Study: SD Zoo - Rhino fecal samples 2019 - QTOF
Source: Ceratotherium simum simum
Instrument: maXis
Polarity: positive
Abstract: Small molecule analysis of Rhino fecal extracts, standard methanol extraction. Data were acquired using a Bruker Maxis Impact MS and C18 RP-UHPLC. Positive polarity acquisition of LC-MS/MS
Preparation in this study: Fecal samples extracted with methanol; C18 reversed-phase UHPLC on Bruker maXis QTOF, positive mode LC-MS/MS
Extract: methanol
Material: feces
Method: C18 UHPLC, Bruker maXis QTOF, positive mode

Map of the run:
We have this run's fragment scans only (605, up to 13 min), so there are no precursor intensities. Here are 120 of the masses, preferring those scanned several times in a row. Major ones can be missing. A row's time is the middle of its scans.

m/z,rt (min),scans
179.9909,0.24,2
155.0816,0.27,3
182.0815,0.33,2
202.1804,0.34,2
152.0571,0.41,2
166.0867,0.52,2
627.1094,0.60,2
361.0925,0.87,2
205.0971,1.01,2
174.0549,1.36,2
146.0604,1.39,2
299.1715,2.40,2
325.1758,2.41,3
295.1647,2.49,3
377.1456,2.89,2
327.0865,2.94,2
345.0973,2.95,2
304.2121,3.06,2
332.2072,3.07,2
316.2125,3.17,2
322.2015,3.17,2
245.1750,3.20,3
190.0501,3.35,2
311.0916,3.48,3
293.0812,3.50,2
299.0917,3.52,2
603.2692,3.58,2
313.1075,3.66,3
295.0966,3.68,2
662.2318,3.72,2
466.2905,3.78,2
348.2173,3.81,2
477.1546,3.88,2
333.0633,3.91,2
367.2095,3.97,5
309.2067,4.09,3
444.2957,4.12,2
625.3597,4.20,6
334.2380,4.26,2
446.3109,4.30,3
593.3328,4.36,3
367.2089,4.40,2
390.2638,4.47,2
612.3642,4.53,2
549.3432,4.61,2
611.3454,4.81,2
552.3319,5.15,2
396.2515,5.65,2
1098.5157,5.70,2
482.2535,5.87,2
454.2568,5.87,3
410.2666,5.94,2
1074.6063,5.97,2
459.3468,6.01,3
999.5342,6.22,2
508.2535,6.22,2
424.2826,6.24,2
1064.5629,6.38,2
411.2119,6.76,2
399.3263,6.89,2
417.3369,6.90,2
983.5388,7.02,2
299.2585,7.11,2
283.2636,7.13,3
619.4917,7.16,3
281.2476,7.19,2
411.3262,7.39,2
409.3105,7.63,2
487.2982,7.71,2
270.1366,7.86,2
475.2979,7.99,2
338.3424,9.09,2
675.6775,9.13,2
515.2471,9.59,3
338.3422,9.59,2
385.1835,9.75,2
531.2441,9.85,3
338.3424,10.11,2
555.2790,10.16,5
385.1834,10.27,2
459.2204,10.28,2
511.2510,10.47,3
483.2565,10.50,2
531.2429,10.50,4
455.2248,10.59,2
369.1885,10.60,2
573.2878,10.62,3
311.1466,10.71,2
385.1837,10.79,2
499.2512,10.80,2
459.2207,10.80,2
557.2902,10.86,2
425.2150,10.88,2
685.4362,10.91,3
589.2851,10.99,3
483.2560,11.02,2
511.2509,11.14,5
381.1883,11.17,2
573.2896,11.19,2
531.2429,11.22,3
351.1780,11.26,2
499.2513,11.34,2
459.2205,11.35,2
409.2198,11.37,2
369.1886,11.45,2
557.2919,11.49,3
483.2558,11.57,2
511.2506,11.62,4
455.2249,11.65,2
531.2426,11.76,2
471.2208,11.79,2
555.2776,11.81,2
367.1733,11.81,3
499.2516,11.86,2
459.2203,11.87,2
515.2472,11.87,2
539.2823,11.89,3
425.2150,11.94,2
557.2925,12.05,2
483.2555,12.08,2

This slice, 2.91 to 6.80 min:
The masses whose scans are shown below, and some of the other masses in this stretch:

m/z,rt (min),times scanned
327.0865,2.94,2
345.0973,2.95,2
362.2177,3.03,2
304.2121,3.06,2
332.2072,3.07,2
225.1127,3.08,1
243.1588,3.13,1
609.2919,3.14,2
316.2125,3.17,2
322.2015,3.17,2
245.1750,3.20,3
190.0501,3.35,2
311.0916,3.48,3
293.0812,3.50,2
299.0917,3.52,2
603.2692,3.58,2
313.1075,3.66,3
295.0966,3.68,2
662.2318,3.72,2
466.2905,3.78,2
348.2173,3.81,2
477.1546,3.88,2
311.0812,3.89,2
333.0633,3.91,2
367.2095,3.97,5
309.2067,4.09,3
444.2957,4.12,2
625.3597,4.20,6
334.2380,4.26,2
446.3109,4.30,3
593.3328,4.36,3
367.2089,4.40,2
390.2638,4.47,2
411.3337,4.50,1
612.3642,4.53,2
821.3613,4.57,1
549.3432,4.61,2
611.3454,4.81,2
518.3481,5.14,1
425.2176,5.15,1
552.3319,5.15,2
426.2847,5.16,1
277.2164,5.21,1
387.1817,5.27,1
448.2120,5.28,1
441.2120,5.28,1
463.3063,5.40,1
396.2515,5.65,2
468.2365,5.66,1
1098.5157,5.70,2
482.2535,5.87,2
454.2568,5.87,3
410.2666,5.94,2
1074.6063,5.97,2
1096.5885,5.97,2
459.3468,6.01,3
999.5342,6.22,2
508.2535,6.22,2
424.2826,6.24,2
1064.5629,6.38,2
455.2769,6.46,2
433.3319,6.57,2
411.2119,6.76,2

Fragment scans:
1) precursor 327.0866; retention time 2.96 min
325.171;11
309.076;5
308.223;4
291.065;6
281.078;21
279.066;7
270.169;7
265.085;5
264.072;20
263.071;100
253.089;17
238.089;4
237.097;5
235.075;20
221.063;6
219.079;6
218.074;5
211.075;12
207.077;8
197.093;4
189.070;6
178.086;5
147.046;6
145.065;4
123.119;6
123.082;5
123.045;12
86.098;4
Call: Ion C18H15O6+, likely [M+H]+ of C18H14O6; structure open. A better scan would help confirm this.
Ranked candidates for C18H14O6 [M+H]+: Fluostatin B, CC1C(=O)c2cc(O)c3c(c2C(O)C1O)C(=O)c1cccc(O)c1-3: 0.19; Cc1cc(C2CC(O)C(=O)O2)c2c(=O)c3c(O)cccc3oc2c1: 0.03; not listed: 0.78
Assigned peaks: 309.076 = C18H13O5+ loss of H2O; 279.066 = C17H11O4+ loss of CH4O2; 263.071 = C17H11O3+ loss of CH2O2 + H2O; 253.089 = C16H13O3+ loss of C2H2O3; 211.075 = C14H11O2+; 189.070 = C15H9+; 147.046 = C9H7O2+; 145.065 = C10H9O+

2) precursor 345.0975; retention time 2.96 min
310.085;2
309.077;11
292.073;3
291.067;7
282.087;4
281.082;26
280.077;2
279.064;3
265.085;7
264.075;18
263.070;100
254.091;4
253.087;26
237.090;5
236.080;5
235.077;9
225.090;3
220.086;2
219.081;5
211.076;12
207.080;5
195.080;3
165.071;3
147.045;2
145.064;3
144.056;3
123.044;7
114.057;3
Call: Ion C18H17O7+, likely [M+H]+ of C18H16O7; structure open.

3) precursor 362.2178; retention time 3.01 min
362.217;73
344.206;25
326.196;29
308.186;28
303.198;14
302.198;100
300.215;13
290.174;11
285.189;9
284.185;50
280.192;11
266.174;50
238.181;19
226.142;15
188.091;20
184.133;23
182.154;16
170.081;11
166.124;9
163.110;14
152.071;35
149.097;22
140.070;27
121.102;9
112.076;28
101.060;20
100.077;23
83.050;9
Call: Ion C17H32NO7+, likely [M+H]+ of C17H31NO7; structure open. A better scan would help confirm this.
Assigned peaks: 362.217 = precursor; 308.186 = C17H26NO4+ loss of 3 H2O; 302.198 = C15H28NO5+ loss of C2H4O2; 280.192 = C16H26NO3+; 238.181 = C14H24NO2+; 184.133 = C10H18NO2+; 166.124 = C10H16NO+; 152.071 = C8H10NO2+; 149.097 = C10H13O+; 121.102 = C9H13+; 112.076 = C6H10NO+; 101.060 = C5H9O2+; 100.077 = C5H10NO+; 83.050 = C5H7O+

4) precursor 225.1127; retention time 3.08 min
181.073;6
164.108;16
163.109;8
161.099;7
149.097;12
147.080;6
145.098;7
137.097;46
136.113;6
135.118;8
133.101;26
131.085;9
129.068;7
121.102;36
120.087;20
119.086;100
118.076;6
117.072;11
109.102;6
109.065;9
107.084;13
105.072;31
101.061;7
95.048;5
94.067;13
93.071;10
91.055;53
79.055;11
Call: Ion formula C12H17O4+; adduct and structure open.
Assigned peaks: 149.097 = C10H13O+ loss of C2H4O3; 147.080 = C10H11O+ loss of C2H6O3; 137.097 = C9H13O+ loss of C3H4O3; 135.118 = C10H15+ loss of C2H2O4; 133.101 = C10H13+ loss of C2H4O4; 121.102 = C9H13+; 119.086 = C9H11+; 109.102 = C8H13+; 109.065 = C7H9O+; 93.071 = C7H9+; 91.055 = C7H7+; 79.055 = C6H7+

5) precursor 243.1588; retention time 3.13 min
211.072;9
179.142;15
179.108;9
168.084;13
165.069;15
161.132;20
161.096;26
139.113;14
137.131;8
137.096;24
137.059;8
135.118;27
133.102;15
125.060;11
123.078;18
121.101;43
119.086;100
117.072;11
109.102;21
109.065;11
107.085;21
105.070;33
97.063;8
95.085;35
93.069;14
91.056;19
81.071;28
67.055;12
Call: Ion formula C13H23O4+; adduct and structure open.
Assigned peaks: 179.108 = C11H15O2+; 161.096 = C11H13O+; 139.113 = C9H15O+; 137.096 = C9H13O+; 135.118 = C10H15+; 133.102 = C10H13+; 125.060 = C7H9O2+; 121.101 = C9H13+; 119.086 = C9H11+; 109.102 = C8H13+; 109.065 = C7H9O+; 105.070 = C8H9+; 95.085 = C7H11+; 91.056 = C7H7+; 81.071 = C6H9+; 67.055 = C5H7+

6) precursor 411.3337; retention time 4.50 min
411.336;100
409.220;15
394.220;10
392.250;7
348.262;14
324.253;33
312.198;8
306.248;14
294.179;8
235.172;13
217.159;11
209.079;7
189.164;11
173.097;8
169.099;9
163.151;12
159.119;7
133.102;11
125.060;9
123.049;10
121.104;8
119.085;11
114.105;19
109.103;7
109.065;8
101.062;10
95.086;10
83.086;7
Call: Ion formula C22H43N4O3+; adduct and structure open. A better scan would help confirm this.

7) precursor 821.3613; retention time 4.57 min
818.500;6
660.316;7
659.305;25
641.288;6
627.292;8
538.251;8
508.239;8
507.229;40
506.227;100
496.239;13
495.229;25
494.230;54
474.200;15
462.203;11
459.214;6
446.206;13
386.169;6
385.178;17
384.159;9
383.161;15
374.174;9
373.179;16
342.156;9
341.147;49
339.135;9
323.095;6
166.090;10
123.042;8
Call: Ion C42H53N4O13+, likely [M+H]+ of C42H52N4O13; structure open. Likely class: Tetrapyrroles and derivatives.
Ranked candidates for C42H52N4O13 [M+H]+: C=CC1=C(C)C(CC2=NC(=C3c4[nH]c(Cc5[nH]c(C=O)c(C)c5CCOC5OC(CO)C(O)C(O)C5O)c(C)c4C(=O)C3C(=O)OC)C(CCC(=O)OC)C2C)NC1=O (in silico): 0.11; not listed: 0.89
Assigned peaks: 660.316 = C33H46N3O11+; 538.251 = C23H40NO13+; 506.227 = C22H36NO12+; 496.239 = C21H38NO12+; 494.230 = C27H32N3O6+; 474.200 = C21H32NO11+; 462.203 = C26H28N3O5+; 459.214 = C24H31N2O7+; 446.206 = C20H32NO10+; 385.178 = C21H25N2O5+; 383.161 = C21H23N2O5+; 374.174 = C19H24N3O5+; 373.179 = C20H25N2O5+; 342.156 = C16H24NO7+; 339.135 = C19H19N2O4+

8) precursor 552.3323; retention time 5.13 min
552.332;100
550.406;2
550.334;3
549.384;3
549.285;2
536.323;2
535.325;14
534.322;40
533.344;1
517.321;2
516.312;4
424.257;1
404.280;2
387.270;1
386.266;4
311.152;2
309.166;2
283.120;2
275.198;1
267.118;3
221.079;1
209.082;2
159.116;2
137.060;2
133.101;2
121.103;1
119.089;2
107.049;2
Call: Best ion formula, uncertain: C33H46NO6+.
Assigned peaks: 552.332 = precursor; 534.322 = C33H44NO5+ loss of H2O; 516.312 = C33H42NO4+ loss of 2 H2O; 404.280 = C24H38NO4+; 311.152 = C16H23O6+; 283.120 = C14H19O6+; 267.118 = C21H15+; 137.060 = C8H9O2+; 133.101 = C10H13+

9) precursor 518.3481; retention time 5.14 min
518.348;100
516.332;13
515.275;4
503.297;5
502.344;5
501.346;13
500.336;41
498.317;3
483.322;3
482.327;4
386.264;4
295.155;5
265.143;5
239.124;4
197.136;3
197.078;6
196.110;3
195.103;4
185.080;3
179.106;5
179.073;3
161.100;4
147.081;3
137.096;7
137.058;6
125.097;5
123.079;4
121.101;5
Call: Best ion formula, uncertain: C30H48NO6+. A better scan would help confirm this.

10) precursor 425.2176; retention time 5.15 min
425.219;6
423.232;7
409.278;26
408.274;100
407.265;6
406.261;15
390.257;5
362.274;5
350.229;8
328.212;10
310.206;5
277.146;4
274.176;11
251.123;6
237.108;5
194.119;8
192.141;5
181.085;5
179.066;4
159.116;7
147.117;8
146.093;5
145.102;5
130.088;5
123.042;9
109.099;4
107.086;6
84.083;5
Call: By mass alone: 147.117 C11H15+, 145.102 C11H13+, 107.086 C8H11+.

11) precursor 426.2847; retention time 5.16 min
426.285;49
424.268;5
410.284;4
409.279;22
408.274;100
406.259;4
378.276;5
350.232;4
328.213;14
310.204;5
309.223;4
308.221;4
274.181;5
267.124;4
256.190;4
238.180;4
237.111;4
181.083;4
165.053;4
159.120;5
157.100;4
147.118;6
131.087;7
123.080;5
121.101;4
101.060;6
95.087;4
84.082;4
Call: Ion C23H40NO6+, likely [M+H]+ of C23H39NO6; structure open.
Ranked candidates for C23H39NO6 [M+H]+: Prostaglandin E2 serinol amide, CCCCCC(O)C=CC1C(O)CC(=O)C1CC=CCCCC(=O)NC(CO)CO: 0.22; not listed: 0.78
Assigned peaks: 426.285 = precursor; 408.274 = C23H38NO5+ loss of H2O; 328.213 = C17H30NO5+ loss of C6H10O; 310.204 = C17H28NO4+; 147.118 = C11H15+; 131.087 = C10H11+; 121.101 = C9H13+; 101.060 = C5H9O2+

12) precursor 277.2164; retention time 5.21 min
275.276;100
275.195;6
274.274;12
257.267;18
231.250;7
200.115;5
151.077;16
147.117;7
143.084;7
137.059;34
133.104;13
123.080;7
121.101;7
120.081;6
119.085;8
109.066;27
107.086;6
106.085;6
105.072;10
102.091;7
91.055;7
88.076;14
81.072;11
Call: Best ion formula, uncertain: C18H29O2+. This spectrum alone may not be enough to confirm it. Much of the strong signal is not assigned to this ion.

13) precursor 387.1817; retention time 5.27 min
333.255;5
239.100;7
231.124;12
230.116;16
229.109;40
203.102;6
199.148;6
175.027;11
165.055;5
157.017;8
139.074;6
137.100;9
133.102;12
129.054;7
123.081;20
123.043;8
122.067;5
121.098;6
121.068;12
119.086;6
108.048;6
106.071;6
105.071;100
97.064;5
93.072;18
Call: Ion C22H27O6+, likely [M+H]+ of C22H26O6; structure open.
Ranked candidates for C22H26O6 [M+H]+: Cc1ccc(C2OC3COC(c4ccc(C)cc4)OC3C(C(O)CO)O2)cc1: 0.43; Cc1cccc(C2OC3COC(c4cccc(C)c4)OC3C(C(O)CO)O2)c1: 0.06; CC(=O)OCCC=CC=CC=CCCc1ccc(OC(C)=O)c(OC(C)=O)c1: 0.05; Cc1ccc(C2OC3COC(c4ccccc4C)OC3C(C(O)CO)O2)cc1: 0.03; not listed: 0.43
Assigned peaks: 231.124 = C11H19O5+; 229.109 = C11H17O5+; 199.148 = C15H19+; 165.055 = C9H9O3+; 133.102 = C10H13+; 123.081 = C8H11O+; 119.086 = C9H11+; 105.071 = C8H9+

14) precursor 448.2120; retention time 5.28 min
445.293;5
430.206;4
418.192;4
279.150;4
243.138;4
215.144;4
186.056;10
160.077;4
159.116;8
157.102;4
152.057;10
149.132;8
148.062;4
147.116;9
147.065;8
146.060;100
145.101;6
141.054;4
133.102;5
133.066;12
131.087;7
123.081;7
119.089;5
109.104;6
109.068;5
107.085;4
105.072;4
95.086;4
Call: Best ion formula, uncertain: C27H30NO5+.
Assigned peaks: 215.144 = C15H19O+; 186.056 = C11H8NO2+; 160.077 = C10H10NO+; 152.057 = C4H10NO5+; 146.060 = C9H8NO+; 133.102 = C10H13+; 133.066 = C9H9O+; 131.087 = C10H11+; 123.081 = C8H11O+; 107.085 = C8H11+

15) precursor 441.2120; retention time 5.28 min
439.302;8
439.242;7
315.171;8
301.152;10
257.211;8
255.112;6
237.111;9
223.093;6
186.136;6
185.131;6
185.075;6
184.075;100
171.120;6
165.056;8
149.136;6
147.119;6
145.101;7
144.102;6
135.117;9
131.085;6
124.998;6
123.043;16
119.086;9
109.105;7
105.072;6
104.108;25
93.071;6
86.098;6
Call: By mass alone: 135.117 C10H15+, 119.086 C9H11+, 104.108 C5H14NO+, 93.071 C7H9+. Possible markers: 104.108 (choline).

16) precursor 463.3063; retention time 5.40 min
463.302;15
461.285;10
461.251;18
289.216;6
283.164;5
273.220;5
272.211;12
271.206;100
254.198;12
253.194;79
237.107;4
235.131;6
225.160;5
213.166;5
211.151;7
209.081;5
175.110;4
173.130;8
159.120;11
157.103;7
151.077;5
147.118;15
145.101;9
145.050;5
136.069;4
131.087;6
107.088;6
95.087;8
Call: Ion formula C27H43O6+; adduct and structure open. A better scan would help confirm this.

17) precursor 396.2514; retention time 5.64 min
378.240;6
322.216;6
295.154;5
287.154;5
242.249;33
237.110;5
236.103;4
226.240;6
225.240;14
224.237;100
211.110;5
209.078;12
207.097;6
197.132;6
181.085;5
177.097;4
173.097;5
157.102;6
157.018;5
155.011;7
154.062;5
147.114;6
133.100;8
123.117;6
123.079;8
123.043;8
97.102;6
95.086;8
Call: Best ion formula, uncertain: C18H39NO6P+. A better scan would help confirm this.

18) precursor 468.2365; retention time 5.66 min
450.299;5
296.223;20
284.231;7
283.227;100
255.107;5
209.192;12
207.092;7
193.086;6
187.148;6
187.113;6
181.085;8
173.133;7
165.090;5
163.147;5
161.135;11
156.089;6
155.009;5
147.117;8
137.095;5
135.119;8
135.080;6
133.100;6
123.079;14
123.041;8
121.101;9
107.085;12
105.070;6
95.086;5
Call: Probably LPS 14:1, C20H38NO9P, as [M+H]+.
Assigned peaks: 296.223 = C17H30NO3+; 283.227 = C17H31O3+; 209.192 = C14H25O+; 193.086 = C11H13O3+; 187.113 = C13H15O+; 173.133 = C13H17+; 121.101 = C9H13+; 105.070 = C8H9+; 95.086 = C7H11+

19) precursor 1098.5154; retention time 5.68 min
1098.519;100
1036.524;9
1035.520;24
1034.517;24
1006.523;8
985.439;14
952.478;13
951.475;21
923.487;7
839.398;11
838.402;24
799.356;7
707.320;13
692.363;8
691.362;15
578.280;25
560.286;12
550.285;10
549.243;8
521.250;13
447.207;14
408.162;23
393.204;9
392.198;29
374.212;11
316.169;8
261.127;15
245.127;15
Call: Tentatively CCC(C)C1NC(=O)C(Cc2c[nH]c3ccccc23)NC(=O)C(Cc2ccccc2)NC(=O)C(Cc2ccccc2)NC(=O)C2CCCN2C(=O)C(CC[S+](C)[O-])NC(=O)C(CC(C)C)NC(=O)C(CC[S+](C)[O-])NC1=O or a related isomer (C56H75N9O10S2, [M+H]+). Likely class: Carboxylic acids and derivatives.
Ranked candidates for C56H75N9O10S2 [M+H]+: CCC(C)C1NC(=O)C(Cc2c[nH]c3ccccc23)NC(=O)C(Cc2ccccc2)NC(=O)C(Cc2ccccc2)NC(=O)C2CCCN2C(=O)C(CC[S+](C)[O-])NC(=O)C(CC(C)C)NC(=O)C(CC[S+](C)[O-])NC1=O: 0.41; Cyclolinopeptide G, CCC(C)C1NC(=O)C(Cc2c[nH]c3ccccc23)NC(=O)C(Cc2ccccc2)NC(=O)C(Cc2ccccc2)NC(=O)C2CCCN2C(=O)C(CC[S+](C)[O-])NC(=O)C(C(C)CC)NC(=O)C(CC[S+](C)[O-])NC1=O: 0.21; not listed: 0.38
Assigned peaks: 1098.519 = precursor; 245.127 = C10H13N8+

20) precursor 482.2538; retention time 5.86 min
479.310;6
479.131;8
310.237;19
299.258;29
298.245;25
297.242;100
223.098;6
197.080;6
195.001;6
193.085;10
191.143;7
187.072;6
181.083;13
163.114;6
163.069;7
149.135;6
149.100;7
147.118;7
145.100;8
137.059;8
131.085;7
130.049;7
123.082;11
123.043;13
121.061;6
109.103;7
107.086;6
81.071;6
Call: By mass alone: 147.118 C11H15+, 123.082 C8H11O+, 107.086 C8H11+, 81.071 C6H9+.

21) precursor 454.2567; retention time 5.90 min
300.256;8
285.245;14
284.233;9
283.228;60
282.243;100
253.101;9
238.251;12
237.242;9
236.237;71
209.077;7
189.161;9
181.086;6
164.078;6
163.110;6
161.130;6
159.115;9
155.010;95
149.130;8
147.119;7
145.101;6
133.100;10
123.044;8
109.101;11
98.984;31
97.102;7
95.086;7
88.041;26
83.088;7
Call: Tentatively the lipid LPS O-14:1 (C20H40NO8P, [M+H]+).
Assigned peaks: 300.256 = C17H34NO3+; 285.245 = C17H33O3+; 283.228 = C17H31O3+; 282.243 = C17H32NO2+; 181.086 = C10H13O3+; 155.010 = C3H8O5P+; 147.119 = C11H15+; 98.984 = H4O4P+; 97.102 = C7H13+; 95.086 = C7H11+

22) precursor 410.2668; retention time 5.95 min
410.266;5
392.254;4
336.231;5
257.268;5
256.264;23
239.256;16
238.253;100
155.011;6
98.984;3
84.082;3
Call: Best ion formula, uncertain: C19H41NO6P+. A better scan would help confirm this.

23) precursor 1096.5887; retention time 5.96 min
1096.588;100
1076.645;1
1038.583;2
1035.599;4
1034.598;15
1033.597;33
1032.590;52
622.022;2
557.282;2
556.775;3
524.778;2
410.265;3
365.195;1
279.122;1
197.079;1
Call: Tentatively CCC(C)C1N=C(O)C(CC(C)C)N=C(O)C(CC[S+](C)[O-])N=C(O)C(C(C)CC)N=C(O)C(C(C)C)N=C(O)C(Cc2ccccc2)N=C(O)C(Cc2ccccc2)N=C(O)C2CCCN2C(=O)C2CCCN2C1=O or a related isomer (C56H83N9O10S, [M+Na]+). Likely class: Carboxylic acids and derivatives.
Ranked candidates for C56H83N9O10S [M+Na]+: CCC(C)C1N=C(O)C(CC(C)C)N=C(O)C(CC[S+](C)[O-])N=C(O)C(C(C)CC)N=C(O)C(C(C)C)N=C(O)C(Cc2ccccc2)N=C(O)C(Cc2ccccc2)N=C(O)C2CCCN2C(=O)C2CCCN2C1=O: 0.26; Cyclolinopeptide C, CCC(C)C1NC(=O)C(CC[S+](C)[O-])NC(=O)C(C(C)CC)NC(=O)C(C(C)C)NC(=O)C(Cc2ccccc2)NC(=O)C(Cc2ccccc2)NC(=O)C2CCCN2C(=O)C2CCCN2C(=O)C(C(C)CC)NC1=O: 0.14; not listed: 0.60
Assigned peaks: 1096.588 = precursor; 1038.583 = C54H81N9NaO8S+ loss of C2H2O2

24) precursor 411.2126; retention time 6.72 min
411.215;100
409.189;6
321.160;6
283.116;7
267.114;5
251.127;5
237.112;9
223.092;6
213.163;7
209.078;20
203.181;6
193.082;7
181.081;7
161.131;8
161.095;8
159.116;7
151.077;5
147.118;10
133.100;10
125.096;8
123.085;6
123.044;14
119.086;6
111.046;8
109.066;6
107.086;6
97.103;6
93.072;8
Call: By mass alone: 151.077 C9H11O2+, 147.118 C11H15+, 119.086 C9H11+, 109.066 C7H9O+, 107.086 C8H11+.

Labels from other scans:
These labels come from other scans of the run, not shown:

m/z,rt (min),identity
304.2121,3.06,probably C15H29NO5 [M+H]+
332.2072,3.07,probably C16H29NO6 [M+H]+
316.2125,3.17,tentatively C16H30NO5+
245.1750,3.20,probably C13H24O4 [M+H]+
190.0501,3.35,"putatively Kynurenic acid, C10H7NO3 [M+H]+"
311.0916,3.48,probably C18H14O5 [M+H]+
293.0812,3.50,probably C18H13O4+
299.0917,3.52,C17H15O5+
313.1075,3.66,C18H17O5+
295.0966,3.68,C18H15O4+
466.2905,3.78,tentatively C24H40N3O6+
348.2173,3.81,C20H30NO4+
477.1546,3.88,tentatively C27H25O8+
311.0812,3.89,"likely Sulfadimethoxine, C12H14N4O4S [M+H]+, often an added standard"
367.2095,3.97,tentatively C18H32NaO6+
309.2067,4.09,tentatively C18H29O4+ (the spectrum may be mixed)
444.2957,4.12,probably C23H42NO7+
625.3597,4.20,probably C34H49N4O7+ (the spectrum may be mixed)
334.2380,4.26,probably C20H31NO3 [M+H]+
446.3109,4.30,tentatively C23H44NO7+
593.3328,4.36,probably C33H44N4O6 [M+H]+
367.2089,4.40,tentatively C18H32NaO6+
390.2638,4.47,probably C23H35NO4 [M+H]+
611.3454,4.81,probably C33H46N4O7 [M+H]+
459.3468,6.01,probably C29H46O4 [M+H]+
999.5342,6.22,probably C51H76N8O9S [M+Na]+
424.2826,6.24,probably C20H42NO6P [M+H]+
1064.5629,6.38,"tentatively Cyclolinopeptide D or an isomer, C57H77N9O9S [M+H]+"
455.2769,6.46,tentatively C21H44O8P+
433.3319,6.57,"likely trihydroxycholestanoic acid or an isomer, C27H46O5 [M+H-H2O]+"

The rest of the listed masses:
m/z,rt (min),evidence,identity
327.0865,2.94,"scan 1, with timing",probably [M+H-H2O]+ of the molecule that gives 345.0973 (C18H16O7)
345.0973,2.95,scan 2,probably C18H16O7 [M+H]+
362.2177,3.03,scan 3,probably C17H31NO7 [M+H]+
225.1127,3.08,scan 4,C12H17O4+
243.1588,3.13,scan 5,C13H23O4+
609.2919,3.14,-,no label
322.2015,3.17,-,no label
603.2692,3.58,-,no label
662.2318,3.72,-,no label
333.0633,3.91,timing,"probably [M+Na]+ of the molecule that gives 311.0812 (likely Sulfadimethoxine), often an added standard"
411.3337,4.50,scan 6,probably C22H43N4O3+
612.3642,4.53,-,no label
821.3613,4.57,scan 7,probably C42H52N4O13 [M+H]+
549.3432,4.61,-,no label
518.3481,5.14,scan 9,tentatively C30H48NO6+
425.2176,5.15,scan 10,no label
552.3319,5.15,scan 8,tentatively C33H46NO6+
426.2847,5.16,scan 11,probably C23H39NO6 [M+H]+
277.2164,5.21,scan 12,tentatively C18H29O2+ (the spectrum may be mixed)
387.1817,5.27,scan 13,probably C22H26O6 [M+H]+
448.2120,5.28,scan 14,tentatively C27H30NO5+
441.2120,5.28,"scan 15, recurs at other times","no label (perhaps background, or a peak's tail)"
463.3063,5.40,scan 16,probably C27H43O6+
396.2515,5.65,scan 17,tentatively C18H39NO6P+
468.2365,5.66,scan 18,"likely LPS 14:1, C20H38NO9P [M+H]+"
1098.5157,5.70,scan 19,"tentatively CCC(C)C1NC(=O)C(Cc2c[nH]c3ccccc23)NC(=O)C(Cc2ccccc2)NC(=O)C(Cc2ccccc2)NC(=O)C2CCCN2C(=O)C(CC[S+](C)[O-])NC(=O)C(CC(C)C)NC(=O)C(CC[S+](C)[O-])NC1=O or an isomer, C56H75N9O10S2 [M+H]+"
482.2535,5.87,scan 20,no label
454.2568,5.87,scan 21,"tentatively LPS O-14:1, C20H40NO8P [M+H]+"
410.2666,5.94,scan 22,tentatively C19H41NO6P+
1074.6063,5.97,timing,probably [M+H]+ of the molecule that gives 1096.5885 (C56H83N9O10S)
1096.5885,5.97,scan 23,"tentatively CCC(C)C1N=C(O)C(CC(C)C)N=C(O)C(CC[S+](C)[O-])N=C(O)C(C(C)CC)N=C(O)C(C(C)C)N=C(O)C(Cc2ccccc2)N=C(O)C(Cc2ccccc2)N=C(O)C2CCCN2C(=O)C2CCCN2C1=O or an isomer, C56H83N9O10S [M+Na]+"
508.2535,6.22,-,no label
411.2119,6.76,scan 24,no label

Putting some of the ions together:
- At 2.95 min, 2 masses probably come from one molecule, C18H16O7: 345.0973 [M+H]+ and 327.0865 [M+H-H2O]+.
- At 3.89 min, 2 masses probably come from one molecule, likely Sulfadimethoxine (C12H14N4O4S), often an added standard: 311.0812 [M+H]+ and 333.0633 [M+Na]+.
- At 5.97 min, 2 masses probably come from one molecule, tentatively CCC(C)C1N=C(O)C(CC(C)C)N=C(O)C(CC[S+](C)[O-])N=C(O)C(C(C)CC)N=C(O)C(C(C)C)N=C(O)C(Cc2ccccc2)N=C(O)C(Cc2ccccc2)N=C(O)C2CCCN2C(=O)C2CCCN2C1=O or an isomer (C56H83N9O10S): 1096.5885 [M+Na]+ and 1074.6063 [M+H]+.